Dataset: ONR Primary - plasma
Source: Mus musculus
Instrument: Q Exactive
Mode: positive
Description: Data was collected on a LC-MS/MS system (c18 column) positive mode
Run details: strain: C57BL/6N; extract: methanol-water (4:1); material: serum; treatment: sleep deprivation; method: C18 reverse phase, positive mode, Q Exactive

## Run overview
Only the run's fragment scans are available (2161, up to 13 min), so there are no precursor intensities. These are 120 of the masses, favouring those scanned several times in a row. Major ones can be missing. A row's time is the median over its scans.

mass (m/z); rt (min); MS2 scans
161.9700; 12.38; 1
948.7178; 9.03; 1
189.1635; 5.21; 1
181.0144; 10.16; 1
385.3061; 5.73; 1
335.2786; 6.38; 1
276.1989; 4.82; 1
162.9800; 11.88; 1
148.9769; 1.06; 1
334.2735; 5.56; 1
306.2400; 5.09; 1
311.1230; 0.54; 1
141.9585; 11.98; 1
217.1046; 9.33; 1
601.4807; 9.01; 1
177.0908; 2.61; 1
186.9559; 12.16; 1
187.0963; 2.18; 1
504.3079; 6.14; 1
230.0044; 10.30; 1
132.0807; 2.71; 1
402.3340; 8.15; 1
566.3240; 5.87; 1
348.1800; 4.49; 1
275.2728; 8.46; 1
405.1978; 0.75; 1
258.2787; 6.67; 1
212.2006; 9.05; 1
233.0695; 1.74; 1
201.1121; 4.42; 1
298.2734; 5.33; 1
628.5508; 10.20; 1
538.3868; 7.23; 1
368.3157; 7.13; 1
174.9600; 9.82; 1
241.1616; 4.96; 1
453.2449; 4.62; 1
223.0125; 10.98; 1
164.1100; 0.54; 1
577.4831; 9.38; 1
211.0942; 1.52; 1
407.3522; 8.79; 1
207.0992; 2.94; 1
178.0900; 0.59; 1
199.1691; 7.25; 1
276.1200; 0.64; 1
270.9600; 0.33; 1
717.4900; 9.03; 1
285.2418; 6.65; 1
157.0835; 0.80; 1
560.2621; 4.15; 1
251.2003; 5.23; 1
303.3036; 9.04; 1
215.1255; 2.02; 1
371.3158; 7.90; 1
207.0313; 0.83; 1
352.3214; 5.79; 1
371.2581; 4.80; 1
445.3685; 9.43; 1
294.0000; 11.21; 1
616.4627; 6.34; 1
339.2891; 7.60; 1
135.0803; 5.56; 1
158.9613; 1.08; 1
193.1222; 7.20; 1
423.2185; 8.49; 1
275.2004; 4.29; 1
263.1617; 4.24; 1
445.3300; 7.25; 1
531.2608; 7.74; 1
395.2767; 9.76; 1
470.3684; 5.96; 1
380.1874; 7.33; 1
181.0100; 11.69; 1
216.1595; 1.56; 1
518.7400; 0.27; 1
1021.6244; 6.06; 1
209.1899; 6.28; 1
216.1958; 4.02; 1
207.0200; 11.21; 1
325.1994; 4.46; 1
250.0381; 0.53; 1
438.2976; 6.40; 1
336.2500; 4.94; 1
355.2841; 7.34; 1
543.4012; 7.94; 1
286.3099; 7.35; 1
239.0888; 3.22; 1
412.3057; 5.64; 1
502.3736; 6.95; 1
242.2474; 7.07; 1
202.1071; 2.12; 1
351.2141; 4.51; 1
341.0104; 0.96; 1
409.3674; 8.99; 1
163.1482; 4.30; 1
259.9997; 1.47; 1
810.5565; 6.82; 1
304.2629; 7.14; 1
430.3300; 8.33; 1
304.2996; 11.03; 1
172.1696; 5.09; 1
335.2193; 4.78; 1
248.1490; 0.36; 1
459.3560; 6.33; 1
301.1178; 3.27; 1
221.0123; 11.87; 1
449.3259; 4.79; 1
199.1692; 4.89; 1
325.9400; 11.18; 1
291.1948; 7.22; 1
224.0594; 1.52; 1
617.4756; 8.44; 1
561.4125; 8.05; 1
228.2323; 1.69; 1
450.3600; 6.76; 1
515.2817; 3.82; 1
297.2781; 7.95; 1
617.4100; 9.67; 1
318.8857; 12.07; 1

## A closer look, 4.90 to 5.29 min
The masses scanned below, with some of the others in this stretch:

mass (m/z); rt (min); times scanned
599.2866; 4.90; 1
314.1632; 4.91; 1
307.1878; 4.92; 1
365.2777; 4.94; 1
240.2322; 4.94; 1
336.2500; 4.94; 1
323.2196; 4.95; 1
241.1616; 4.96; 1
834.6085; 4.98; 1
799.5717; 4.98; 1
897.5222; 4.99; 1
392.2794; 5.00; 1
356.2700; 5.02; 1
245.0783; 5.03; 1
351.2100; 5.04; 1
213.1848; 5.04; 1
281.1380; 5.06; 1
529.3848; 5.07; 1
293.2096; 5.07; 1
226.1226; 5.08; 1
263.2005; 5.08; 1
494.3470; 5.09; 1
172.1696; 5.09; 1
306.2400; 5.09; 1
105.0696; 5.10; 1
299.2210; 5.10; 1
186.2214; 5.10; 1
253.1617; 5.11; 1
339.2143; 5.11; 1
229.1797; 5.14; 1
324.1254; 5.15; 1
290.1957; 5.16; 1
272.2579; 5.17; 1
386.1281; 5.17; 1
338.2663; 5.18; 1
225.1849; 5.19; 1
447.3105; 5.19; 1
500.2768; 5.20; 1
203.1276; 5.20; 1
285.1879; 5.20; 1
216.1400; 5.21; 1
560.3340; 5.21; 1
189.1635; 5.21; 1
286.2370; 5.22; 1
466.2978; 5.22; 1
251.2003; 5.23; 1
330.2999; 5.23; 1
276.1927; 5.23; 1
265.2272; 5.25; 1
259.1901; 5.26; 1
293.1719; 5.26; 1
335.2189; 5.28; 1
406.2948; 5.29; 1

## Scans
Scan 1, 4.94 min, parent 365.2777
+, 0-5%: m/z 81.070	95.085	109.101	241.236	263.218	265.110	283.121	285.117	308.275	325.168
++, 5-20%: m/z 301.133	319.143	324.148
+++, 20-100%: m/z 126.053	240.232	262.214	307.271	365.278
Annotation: Lauramidopropyl betaine, CCCCCCCCCCCC(=O)NCCC[N+](C)(C)CC(=O)[O-] or a close isomer (C19H38N2O3, [M+Na]+). Likely class: Carboxylic acids and derivatives.
Peak formulas, by exact mass:
  365.278 precursor
  307.271 C17H36N2NaO+ loss of C2H2O2
  262.214 C15H29NNaO+ loss of C4H9NO2
  240.232 C15H30NO+ loss of C4H8NNaO2
  126.053 C4H9NNaO2+
  81.070 C6H9+

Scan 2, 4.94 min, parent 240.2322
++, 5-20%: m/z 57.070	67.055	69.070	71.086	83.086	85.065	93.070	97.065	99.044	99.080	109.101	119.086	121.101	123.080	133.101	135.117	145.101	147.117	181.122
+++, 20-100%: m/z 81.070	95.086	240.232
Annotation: Composition C15H30NO+; not identified further.
Peak formulas, by exact mass:
  240.232 precursor
  123.080 C8H11O+
  121.101 C9H13+
  119.086 C9H11+
  109.101 C8H13+ loss of C7H17NO
  99.080 C6H11O+ loss of C9H19N
  97.065 C6H9O+ loss of C9H21N
  95.086 C7H11+ loss of C8H19NO
  93.070 C7H9+
  85.065 C5H9O+ loss of C10H21N
  83.086 C6H11+ loss of C9H19NO
  81.070 C6H9+ loss of C9H21NO
  71.086 C5H11+ loss of C10H19NO
  69.070 C5H9+ loss of C10H21NO
  67.055 C5H7+ loss of C10H23NO
  57.070 C4H9+ loss of C11H21NO

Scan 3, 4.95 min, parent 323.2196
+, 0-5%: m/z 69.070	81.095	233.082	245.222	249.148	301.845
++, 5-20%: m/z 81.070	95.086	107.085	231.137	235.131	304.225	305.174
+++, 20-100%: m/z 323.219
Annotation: Best ion formula, uncertain: C17H32NaO4+. The call may need more than this one scan.

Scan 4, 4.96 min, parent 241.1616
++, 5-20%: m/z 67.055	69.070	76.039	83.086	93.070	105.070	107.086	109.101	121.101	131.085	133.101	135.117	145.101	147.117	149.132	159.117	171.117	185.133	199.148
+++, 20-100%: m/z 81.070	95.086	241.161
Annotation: Ion C14H25OS+, likely [M+H]+ of C14H24OS; structure open. A better scan would help confirm this.
Peak formulas, by exact mass:
  241.161 precursor
  159.117 C12H15+
  149.132 C11H17+ loss of C3H8OS
  147.117 C11H15+
  145.101 C11H13+
  135.117 C10H15+ loss of C4H10OS
  133.101 C10H13+
  131.085 C10H11+
  121.101 C9H13+ loss of C5H12OS
  109.101 C8H13+ loss of C6H12OS
  107.086 C8H11+ loss of C6H14OS
  105.070 C8H9+
  95.086 C7H11+ loss of C7H14OS
  93.070 C7H9+ loss of C7H16OS
  83.086 C6H11+ loss of C8H14OS
  81.070 C6H9+ loss of C8H16OS
  69.070 C5H9+ loss of C9H16OS
  67.055 C5H7+ loss of C9H18OS

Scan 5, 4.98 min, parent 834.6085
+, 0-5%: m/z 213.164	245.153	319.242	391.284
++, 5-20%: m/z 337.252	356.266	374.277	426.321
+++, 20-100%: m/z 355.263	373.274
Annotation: Composition C48H84NO10+; not identified further.
Peak formulas, by exact mass:
  426.321 C24H44NO5+
  391.284 C24H39O4+
  373.274 C24H37O3+
  355.263 C24H35O2+
  337.252 C24H33O+

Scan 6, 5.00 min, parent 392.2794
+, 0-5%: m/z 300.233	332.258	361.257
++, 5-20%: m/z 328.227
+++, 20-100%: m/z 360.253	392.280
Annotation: Ion C23H38NO4+, likely [M+H]+ of C23H37NO4; structure open. Likely class: Prenol lipids.
Structure candidates for C23H37NO4 [M+H]+, most likely first:
  CCN1CC2(C)CCC(OC)C34C5CC6C(OC)CC(O)(C(CC23)C14)C5C6O (0.22)
  CCN1CC2(COC)CCCC34C5CC6C(OC)CC(O)(C(CC23)C14)C5C6O (0.06)
  CCN1CC2CCC(OC)C34C2CC(C)(C13)C1(O)CC(OC)C2CC4C1C2O (0.05)
  CCN1CC2CCC(OC)C34C2CC(C13)C1(O)CC(OC)C2CC4C1C2OC (in silico) (0.03)
  other (0.64)
Peak formulas, by exact mass:
  392.280 precursor
  360.253 C22H34NO3+ loss of CH4O
  332.258 C21H34NO2+ loss of C2H4O2
  328.227 C21H30NO2+
  300.233 C20H30NO+ loss of C3H8O3

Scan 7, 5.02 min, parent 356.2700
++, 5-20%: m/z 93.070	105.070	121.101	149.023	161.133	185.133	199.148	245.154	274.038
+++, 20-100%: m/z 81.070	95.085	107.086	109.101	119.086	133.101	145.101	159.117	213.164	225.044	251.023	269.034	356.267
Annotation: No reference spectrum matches. Formula: undetermined. Low-mass fragments fit 161.133 C12H17+, 159.117 C12H15+, 145.101 C11H13+, 133.101 C10H13+, 121.101 C9H13+, 119.086 C9H11+, 109.101 C8H13+, 107.086 C8H11+, 105.070 C8H9+, 95.085 C7H11+, 93.070 C7H9+, 81.070 C6H9+.

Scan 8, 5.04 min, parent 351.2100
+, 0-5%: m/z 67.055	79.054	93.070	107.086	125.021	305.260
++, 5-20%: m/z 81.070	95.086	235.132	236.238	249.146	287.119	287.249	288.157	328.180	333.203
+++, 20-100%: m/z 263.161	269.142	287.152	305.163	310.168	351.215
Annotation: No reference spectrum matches. Formula: undetermined. Low-mass fragments fit 95.086 C7H11+, 81.070 C6H9+.

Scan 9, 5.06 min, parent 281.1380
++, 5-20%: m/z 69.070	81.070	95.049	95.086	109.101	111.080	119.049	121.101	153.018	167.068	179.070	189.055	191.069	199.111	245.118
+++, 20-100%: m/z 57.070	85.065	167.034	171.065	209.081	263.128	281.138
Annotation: Composition C15H21O5+; not identified further.
Peak formulas, by exact mass:
  281.138 precursor
  263.128 C15H19O4+ loss of H2O
  245.118 C15H17O3+ loss of 2 H2O
  209.081 C11H13O4+ loss of C4H8O
  199.111 C14H15O+
  191.069 C11H11O3+ loss of C4H10O2
  179.070 C10H11O3+ loss of C5H10O2
  171.065 C8H11O4+ loss of C7H10O
  167.034 C8H7O4+ loss of C7H14O
  153.018 C7H5O4+ loss of C8H16O
  121.101 C9H13+ loss of C6H8O5
  119.049 C8H7O+ loss of C7H14O4
  111.080 C7H11O+ loss of C8H10O4
  109.101 C8H13+ loss of C7H8O5
  95.086 C7H11+ loss of C8H10O5
  95.049 C6H7O+ loss of C9H14O4
  85.065 C5H9O+ loss of C10H12O4
  81.070 C6H9+
  69.070 C5H9+
  57.070 C4H9+

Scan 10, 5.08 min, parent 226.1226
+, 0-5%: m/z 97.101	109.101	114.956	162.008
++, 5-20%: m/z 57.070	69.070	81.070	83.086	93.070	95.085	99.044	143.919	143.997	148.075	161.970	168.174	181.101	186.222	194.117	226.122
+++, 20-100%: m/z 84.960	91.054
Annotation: Composition C15H16NO+; not identified further.
Peak formulas, by exact mass:
  226.122 precursor
  181.101 C14H13+ loss of CH3NO
  148.075 C9H10NO+ loss of C6H6
  95.085 C7H11+ loss of C8H5NO
  93.070 C7H9+ loss of C8H7NO
  91.054 C7H7+ loss of C8H9NO
  83.086 C6H11+ loss of C9H5NO
  81.070 C6H9+ loss of C9H7NO
  69.070 C5H9+ loss of C10H7NO
  57.070 C4H9+ loss of C11H7NO

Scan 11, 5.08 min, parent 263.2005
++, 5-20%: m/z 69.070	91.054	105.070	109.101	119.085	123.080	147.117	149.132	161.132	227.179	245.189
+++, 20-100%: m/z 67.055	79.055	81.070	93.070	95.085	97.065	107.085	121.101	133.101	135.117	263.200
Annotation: Composition C17H27O2+; not identified further.
Peak formulas, by exact mass:
  263.200 precursor
  245.189 C17H25O+ loss of H2O
  227.179 C17H23+ loss of 2 H2O
  161.132 C12H17+ loss of C5H10O2
  149.132 C11H17+ loss of C6H10O2
  147.117 C11H15+ loss of C6H12O2
  135.117 C10H15+ loss of C7H12O2
  133.101 C10H13+ loss of C7H14O2
  123.080 C8H11O+ loss of C9H16O
  121.101 C9H13+ loss of C8H14O2
  119.085 C9H11+ loss of C8H16O2
  109.101 C8H13+ loss of C9H14O2
  107.085 C8H11+ loss of C9H16O2
  105.070 C8H9+ loss of C9H18O2
  97.065 C6H9O+ loss of C11H18O
  95.085 C7H11+ loss of C10H16O2
  93.070 C7H9+ loss of C10H18O2
  91.054 C7H7+ loss of C10H20O2
  81.070 C6H9+ loss of C11H18O2
  79.055 C6H7+ loss of C11H20O2
  69.070 C5H9+ loss of C12H18O2
  67.055 C5H7+ loss of C12H20O2

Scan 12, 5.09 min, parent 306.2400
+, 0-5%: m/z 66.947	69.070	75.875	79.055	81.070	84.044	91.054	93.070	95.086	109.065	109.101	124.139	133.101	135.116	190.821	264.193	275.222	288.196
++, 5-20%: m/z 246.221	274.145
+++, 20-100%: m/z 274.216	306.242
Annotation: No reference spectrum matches. Formula: undetermined. Low-mass fragments fit 109.101 C8H13+, 95.086 C7H11+, 93.070 C7H9+, 91.054 C7H7+, 84.044 C4H6NO+, 81.070 C6H9+, 79.055 C6H7+, 69.070 C5H9+.

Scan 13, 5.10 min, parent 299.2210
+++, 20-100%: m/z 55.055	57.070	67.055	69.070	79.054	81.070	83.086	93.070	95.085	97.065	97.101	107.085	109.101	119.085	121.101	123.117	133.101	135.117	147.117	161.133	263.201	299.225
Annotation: C17H30O4, [M+H]+: Nephrosteranic acid or an isomer (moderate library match). O1C(=O)C(C)C(C(=O)O)C1CCCCCCCCCCC Alternative with the same formula: Acaranoic acid.
Peak formulas, by exact mass:
  299.225 precursor
  263.201 C17H27O2+ loss of 2 H2O
  161.133 C12H17+
  147.117 C11H15+
  135.117 C10H15+ loss of C7H16O4
  133.101 C10H13+
  123.117 C9H15+ loss of C8H16O4
  121.101 C9H13+ loss of C8H18O4
  119.085 C9H11+
  109.101 C8H13+ loss of C9H18O4
  107.085 C8H11+ loss of C9H20O4
  97.101 C7H13+
  97.065 C6H9O+
  95.085 C7H11+
  93.070 C7H9+
  83.086 C6H11+
  81.070 C6H9+
  79.054 C6H7+
  69.070 C5H9+
  67.055 C5H7+
  57.070 C4H9+
  55.055 C4H7+

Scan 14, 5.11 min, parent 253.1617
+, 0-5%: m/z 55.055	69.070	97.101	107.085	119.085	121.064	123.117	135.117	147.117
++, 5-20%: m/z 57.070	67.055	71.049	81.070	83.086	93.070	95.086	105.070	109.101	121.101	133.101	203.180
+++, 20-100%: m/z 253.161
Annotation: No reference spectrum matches. Formula candidates: C15H25OS+, score 0.67. Under C15H25OS+: peaks explained: 203.180 C15H23+, 147.117 C11H15+, 135.117 C10H15+, 133.101 C10H13+, 123.117 C9H15+, 121.101 C9H13+, 121.064 C8H9O+, 119.085 C9H11+, 109.101 C8H13+, 107.085 C8H11+, 105.070 C8H9+, 97.101 C7H13+, 95.086 C7H11+, 93.070 C7H9+, 83.086 C6H11+, 81.070 C6H9+, 71.049 C4H7O+, 69.070 C5H9+, 67.055 C5H7+, 57.070 C4H9+, 55.055 C4H7+.

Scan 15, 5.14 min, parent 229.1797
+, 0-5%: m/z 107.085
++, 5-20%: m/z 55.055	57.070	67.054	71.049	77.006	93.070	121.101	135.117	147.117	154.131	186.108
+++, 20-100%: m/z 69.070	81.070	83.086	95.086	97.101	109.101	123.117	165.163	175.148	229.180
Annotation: Ion C13H25O3+, likely [M+H]+ of C13H24O3; structure open.
Structure candidates for C13H24O3 [M+H]+, most likely first:
  12-keto tridecanoic acid, CC(=O)CCCCCCCCCCC(=O)O (0.15)
  other (0.85)
Peak formulas, by exact mass:
  229.180 precursor
  175.148 C13H19+ loss of 3 H2O
  165.163 C12H21+ loss of CH2O2 + H2O
  147.117 C11H15+
  135.117 C10H15+
  123.117 C9H15+ loss of C4H10O3
  121.101 C9H13+
  109.101 C8H13+ loss of C5H12O3
  107.085 C8H11+
  97.101 C7H13+ loss of C6H12O3
  95.086 C7H11+ loss of C6H14O3
  93.070 C7H9+
  83.086 C6H11+ loss of C7H14O3
  81.070 C6H9+ loss of C7H16O3
  71.049 C4H7O+ loss of C9H18O2
  69.070 C5H9+ loss of C8H16O3
  67.054 C5H7+ loss of C8H18O3
  57.070 C4H9+ loss of C9H16O3
  55.055 C4H7+ loss of C9H18O3

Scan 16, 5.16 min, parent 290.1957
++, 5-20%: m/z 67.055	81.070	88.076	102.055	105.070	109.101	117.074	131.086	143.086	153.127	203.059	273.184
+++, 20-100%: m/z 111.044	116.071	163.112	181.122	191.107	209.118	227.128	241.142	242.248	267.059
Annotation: Composition C14H28NO5+; not identified further.
Peak formulas, by exact mass:
  241.142 C13H21O4+
  227.128 C12H19O4+
  209.118 C12H17O3+
  191.107 C12H15O2+
  181.122 C11H17O2+
  163.112 C11H15O+
  153.127 C10H17O+ loss of C4H11NO4
  143.086 C11H11+
  131.086 C10H11+
  111.044 C6H7O2+
  109.101 C8H13+ loss of C6H15NO5
  105.070 C8H9+
  81.070 C6H9+
  67.055 C5H7+

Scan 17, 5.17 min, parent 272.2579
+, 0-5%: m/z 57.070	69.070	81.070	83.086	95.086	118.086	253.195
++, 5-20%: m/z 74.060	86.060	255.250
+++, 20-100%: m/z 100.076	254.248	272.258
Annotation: Ion C16H34NO2+, likely [M+H]+ of C16H33NO2; structure open.
Structure candidates for C16H33NO2 [M+H]+, most likely first:
  CCCCCCCCCCCCN1CCOC(O)C1 (in silico) (0.11)
  other (0.89)
Peak formulas, by exact mass:
  272.258 precursor
  254.248 C16H32NO+ loss of H2O
  100.076 C5H10NO+ loss of C11H24O
  86.060 C4H8NO+ loss of C12H26O
  74.060 C3H8NO+ loss of C13H26O

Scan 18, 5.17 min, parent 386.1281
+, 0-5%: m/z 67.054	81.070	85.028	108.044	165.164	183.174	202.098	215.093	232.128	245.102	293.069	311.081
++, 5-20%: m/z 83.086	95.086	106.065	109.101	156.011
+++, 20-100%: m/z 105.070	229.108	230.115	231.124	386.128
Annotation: Ion C18H20N5O3S+, likely [M+H]+ of C18H19N5O3S; structure open.
Peak formulas, by exact mass:
  386.128 precursor
  293.069 C12H13N4O3S+ loss of C6H7N
  231.124 C12H15N4O+ loss of C6H5NO2S
  230.115 C12H14N4O+•
  229.108 C12H13N4O+ loss of C6H7NO2S
  215.093 C11H11N4O+ loss of C7H9NO2S
  202.098 C11H12N3O+ loss of C7H8N2O2S
  156.011 C6H6NO2S+
  109.101 C8H13+
  108.044 C6H6NO+
  106.065 C7H8N+
  105.070 C8H9+
  95.086 C7H11+
  83.086 C6H11+
  81.070 C6H9+

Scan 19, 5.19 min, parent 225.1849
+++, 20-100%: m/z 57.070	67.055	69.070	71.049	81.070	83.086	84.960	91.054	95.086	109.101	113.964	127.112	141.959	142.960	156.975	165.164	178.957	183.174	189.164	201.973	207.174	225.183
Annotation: Composition C14H25O2+; not identified further.
Peak formulas, by exact mass:
  225.183 precursor
  207.174 C14H23O+ loss of H2O
  189.164 C14H21+ loss of 2 H2O
  183.174 C12H23O+ loss of C2H2O
  165.164 C12H21+ loss of C2H4O2
  127.112 C8H15O+ loss of C6H10O
  109.101 C8H13+ loss of C6H12O2
  95.086 C7H11+ loss of C7H14O2
  91.054 C7H7+
  83.086 C6H11+ loss of C8H14O2
  81.070 C6H9+ loss of C8H16O2
  71.049 C4H7O+ loss of C10H18O
  69.070 C5H9+ loss of C9H16O2
  67.055 C5H7+ loss of C9H18O2
  57.070 C4H9+ loss of C10H16O2

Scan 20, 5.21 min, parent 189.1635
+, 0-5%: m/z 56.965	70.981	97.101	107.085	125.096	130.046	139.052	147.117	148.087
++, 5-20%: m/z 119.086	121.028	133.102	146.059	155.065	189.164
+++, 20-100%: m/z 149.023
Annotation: Composition C14H21+; not identified further. Possibly formed in the source. Much of the strong signal is not assigned to this ion.

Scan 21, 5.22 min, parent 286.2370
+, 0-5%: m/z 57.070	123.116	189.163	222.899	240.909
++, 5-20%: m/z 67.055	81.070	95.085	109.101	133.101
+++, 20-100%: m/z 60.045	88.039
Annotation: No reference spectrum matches. Formula candidates: C16H32NO3+, score 0.89. Top candidate: [M+H]+ of C16H31NO3. Under C16H32NO3+: assigned ions: 133.101 C10H13+, 109.101 C8H13+, 95.085 C7H11+, 88.039 C3H6NO2+, 81.070 C6H9+, 67.055 C5H7+, 60.045 C2H6NO+.

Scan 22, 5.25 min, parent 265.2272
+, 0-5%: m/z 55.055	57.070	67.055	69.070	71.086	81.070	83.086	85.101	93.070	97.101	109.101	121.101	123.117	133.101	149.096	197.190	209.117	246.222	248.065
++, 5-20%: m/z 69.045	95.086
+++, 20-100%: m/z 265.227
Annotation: Ion C16H29N2O+, likely [M+H]+ of C16H28N2O; structure open.
Structure candidates for C16H28N2O [M+H]+, most likely first:
  CCCCCCCCCCC(=O)CCn1ccnc1 (in silico) (0.09)
  1-imidazol-1-yltridecan-1-one, CCCCCCCCCCCCC(=O)n1ccnc1 (0.09)
  other (0.82)
Peak formulas, by exact mass:
  265.227 precursor
  197.190 C13H25O+ loss of C3H4N2
  149.096 C10H13O+ loss of C6H16N2
  133.101 C10H13+ loss of C6H16N2O
  123.117 C9H15+ loss of C7H14N2O
  121.101 C9H13+ loss of C7H16N2O
  109.101 C8H13+ loss of C8H16N2O
  97.101 C7H13+ loss of C9H16N2O
  95.086 C7H11+ loss of C9H18N2O
  93.070 C7H9+ loss of C9H20N2O
  85.101 C6H13+ loss of C10H16N2O
  83.086 C6H11+ loss of C10H18N2O
  81.070 C6H9+ loss of C10H20N2O
  71.086 C5H11+ loss of C11H18N2O
  69.070 C5H9+ loss of C11H20N2O
  69.045 C3H5N2+ loss of C13H24O
  67.055 C5H7+ loss of C11H22N2O
  57.070 C4H9+
  55.055 C4H7+

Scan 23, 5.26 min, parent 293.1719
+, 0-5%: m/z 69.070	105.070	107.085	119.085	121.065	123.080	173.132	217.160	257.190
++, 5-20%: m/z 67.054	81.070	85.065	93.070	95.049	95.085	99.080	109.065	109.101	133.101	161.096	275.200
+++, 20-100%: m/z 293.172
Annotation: Ion C15H26NaO4+, likely [M+Na]+ of C15H26O4; structure open.
Peak formulas, by exact mass:
  293.172 precursor
  217.160 C15H21O+
  173.132 C13H17+
  161.096 C11H13O+
  133.101 C10H13+
  123.080 C8H11O+ loss of C7H15NaO3
  121.065 C8H9O+
  119.085 C9H11+
  109.101 C8H13+ loss of C7H13NaO4
  109.065 C7H9O+ loss of C8H17NaO3
  107.085 C8H11+ loss of C7H15NaO4
  105.070 C8H9+
  99.080 C6H11O+ loss of C9H15NaO3
  95.085 C7H11+ loss of C8H15NaO4
  95.049 C6H7O+ loss of C9H19NaO3
  93.070 C7H9+
  85.065 C5H9O+
  81.070 C6H9+
  69.070 C5H9+
  67.054 C5H7+

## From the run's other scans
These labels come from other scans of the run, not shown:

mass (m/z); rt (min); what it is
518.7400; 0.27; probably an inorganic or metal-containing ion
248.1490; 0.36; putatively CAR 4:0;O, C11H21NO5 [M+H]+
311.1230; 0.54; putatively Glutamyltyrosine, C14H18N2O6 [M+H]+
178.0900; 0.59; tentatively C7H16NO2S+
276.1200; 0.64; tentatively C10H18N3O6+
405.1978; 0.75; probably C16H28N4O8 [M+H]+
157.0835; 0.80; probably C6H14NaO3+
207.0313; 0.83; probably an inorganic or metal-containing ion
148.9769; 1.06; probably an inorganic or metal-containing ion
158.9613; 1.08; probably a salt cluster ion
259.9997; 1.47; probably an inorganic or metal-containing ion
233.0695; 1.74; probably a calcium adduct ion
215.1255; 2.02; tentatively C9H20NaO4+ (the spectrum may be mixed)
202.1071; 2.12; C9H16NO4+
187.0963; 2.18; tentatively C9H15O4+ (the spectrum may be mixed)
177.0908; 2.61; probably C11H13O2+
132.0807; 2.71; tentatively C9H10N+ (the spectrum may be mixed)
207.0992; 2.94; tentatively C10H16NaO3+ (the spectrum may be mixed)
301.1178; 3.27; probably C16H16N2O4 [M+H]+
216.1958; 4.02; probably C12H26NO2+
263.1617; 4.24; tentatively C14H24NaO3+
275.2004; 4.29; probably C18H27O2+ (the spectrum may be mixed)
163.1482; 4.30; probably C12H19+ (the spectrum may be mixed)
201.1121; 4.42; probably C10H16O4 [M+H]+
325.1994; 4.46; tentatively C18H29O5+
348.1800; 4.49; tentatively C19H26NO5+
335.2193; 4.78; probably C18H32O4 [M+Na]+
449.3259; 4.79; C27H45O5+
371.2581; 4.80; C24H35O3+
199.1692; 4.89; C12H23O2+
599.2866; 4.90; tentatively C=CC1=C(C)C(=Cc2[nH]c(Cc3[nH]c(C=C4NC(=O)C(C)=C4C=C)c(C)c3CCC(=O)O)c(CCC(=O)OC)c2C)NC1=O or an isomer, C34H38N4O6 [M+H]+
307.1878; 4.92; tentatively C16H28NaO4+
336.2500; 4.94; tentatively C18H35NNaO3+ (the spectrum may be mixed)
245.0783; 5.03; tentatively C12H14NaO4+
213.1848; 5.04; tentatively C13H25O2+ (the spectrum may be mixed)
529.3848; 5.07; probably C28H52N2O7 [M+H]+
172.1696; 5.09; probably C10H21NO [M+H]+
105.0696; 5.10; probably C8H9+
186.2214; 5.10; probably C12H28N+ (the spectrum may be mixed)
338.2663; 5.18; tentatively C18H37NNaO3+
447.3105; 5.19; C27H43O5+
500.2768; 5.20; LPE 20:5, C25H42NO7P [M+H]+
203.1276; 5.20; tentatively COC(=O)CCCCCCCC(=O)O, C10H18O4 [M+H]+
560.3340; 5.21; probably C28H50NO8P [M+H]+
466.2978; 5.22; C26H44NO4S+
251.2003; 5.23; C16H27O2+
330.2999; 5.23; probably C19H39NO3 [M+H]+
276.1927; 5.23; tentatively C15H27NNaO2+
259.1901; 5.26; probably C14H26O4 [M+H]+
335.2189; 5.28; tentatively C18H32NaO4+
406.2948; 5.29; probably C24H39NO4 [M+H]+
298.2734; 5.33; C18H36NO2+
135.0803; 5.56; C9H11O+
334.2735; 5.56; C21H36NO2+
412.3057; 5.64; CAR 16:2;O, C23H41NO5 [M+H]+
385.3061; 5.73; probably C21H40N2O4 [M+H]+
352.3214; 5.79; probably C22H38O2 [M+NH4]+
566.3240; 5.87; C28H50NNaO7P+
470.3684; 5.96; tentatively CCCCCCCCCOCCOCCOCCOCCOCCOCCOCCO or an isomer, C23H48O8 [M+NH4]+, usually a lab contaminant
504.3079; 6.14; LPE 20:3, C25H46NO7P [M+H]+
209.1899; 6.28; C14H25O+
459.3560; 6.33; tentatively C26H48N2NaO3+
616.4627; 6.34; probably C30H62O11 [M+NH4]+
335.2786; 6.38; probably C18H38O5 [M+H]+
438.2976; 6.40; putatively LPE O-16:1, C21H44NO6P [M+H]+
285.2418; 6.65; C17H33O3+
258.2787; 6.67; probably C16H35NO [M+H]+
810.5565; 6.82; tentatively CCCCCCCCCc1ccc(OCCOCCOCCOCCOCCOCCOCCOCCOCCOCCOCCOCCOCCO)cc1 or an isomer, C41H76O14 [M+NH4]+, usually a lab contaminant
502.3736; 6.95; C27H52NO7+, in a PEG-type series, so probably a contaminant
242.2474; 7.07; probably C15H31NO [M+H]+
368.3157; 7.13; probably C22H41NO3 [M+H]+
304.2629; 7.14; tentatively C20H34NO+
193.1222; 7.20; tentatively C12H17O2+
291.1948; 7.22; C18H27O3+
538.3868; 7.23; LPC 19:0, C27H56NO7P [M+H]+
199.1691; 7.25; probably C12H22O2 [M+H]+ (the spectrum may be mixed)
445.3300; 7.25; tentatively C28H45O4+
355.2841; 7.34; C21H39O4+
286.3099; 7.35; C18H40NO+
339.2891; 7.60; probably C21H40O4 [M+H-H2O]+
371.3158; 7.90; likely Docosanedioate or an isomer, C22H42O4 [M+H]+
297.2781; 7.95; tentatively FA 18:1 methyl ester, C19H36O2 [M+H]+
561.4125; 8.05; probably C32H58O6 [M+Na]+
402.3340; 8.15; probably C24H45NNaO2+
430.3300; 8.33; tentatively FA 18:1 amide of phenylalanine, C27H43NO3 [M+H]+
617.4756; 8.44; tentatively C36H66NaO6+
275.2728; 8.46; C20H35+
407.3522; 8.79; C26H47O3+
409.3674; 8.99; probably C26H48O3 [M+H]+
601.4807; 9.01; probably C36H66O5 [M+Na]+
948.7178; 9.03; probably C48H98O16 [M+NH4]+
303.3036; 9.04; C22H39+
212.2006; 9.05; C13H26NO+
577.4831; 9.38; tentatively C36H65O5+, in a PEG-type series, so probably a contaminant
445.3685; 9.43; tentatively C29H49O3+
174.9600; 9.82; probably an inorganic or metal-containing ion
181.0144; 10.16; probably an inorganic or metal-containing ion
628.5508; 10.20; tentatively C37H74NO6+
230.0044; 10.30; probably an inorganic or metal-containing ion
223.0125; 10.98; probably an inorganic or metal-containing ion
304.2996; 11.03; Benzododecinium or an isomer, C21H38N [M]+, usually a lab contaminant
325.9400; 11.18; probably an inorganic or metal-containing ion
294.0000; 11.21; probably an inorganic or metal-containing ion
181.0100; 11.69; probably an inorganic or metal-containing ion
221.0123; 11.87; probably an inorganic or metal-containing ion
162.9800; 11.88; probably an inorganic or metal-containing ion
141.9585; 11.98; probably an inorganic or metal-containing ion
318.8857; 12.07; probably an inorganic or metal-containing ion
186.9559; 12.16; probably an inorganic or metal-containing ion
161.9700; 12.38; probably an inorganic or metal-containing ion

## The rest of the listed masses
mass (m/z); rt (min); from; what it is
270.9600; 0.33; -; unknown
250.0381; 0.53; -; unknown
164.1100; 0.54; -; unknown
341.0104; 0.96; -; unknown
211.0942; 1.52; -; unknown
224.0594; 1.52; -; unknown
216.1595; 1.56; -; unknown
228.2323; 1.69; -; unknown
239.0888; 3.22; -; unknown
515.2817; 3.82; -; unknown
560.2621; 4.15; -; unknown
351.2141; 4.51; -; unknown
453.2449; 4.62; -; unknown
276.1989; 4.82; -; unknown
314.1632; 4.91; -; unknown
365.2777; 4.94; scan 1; Lauramidopropyl betaine or an isomer, C19H38N2O3 [M+Na]+, usually a lab contaminant
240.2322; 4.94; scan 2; C15H30NO+
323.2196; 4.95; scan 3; tentatively C17H32NaO4+
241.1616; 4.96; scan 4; probably C14H24OS [M+H]+
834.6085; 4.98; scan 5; C48H84NO10+
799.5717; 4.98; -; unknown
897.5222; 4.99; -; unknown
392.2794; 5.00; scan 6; probably C23H37NO4 [M+H]+
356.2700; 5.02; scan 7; unknown
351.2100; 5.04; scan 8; unknown
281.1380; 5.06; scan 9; C15H21O5+
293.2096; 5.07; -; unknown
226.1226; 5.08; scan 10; C15H16NO+
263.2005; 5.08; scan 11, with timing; probably [M+H-2H2O]+ of the molecule that gives 299.2210 (tentatively Nephrosteranic acid or an isomer)
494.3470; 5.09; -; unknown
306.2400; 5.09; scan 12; unknown
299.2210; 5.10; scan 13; tentatively Nephrosteranic acid or an isomer, C17H30O4 [M+H]+
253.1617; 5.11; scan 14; unknown
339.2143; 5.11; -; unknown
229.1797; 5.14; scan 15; probably C13H24O3 [M+H]+
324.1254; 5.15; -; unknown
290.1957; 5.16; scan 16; C14H28NO5+
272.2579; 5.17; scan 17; probably C16H33NO2 [M+H]+
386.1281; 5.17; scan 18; probably C18H19N5O3S [M+H]+
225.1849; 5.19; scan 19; C14H25O2+
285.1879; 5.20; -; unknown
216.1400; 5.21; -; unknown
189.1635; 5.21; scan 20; probably C14H21+ (the spectrum may be mixed)
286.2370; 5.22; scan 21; unknown
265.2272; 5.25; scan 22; probably C16H28N2O [M+H]+
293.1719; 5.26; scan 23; probably C15H26O4 [M+Na]+
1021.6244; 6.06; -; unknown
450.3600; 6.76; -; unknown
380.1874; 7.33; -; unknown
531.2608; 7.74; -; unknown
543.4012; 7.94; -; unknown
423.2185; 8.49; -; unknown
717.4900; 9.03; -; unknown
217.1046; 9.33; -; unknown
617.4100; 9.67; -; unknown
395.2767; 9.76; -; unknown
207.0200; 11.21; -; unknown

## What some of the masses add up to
- At 5.10 min, 2 masses probably come from one molecule, tentatively Nephrosteranic acid or an isomer (C17H30O4): 299.2210 [M+H]+ and 263.2005 [M+H-2H2O]+.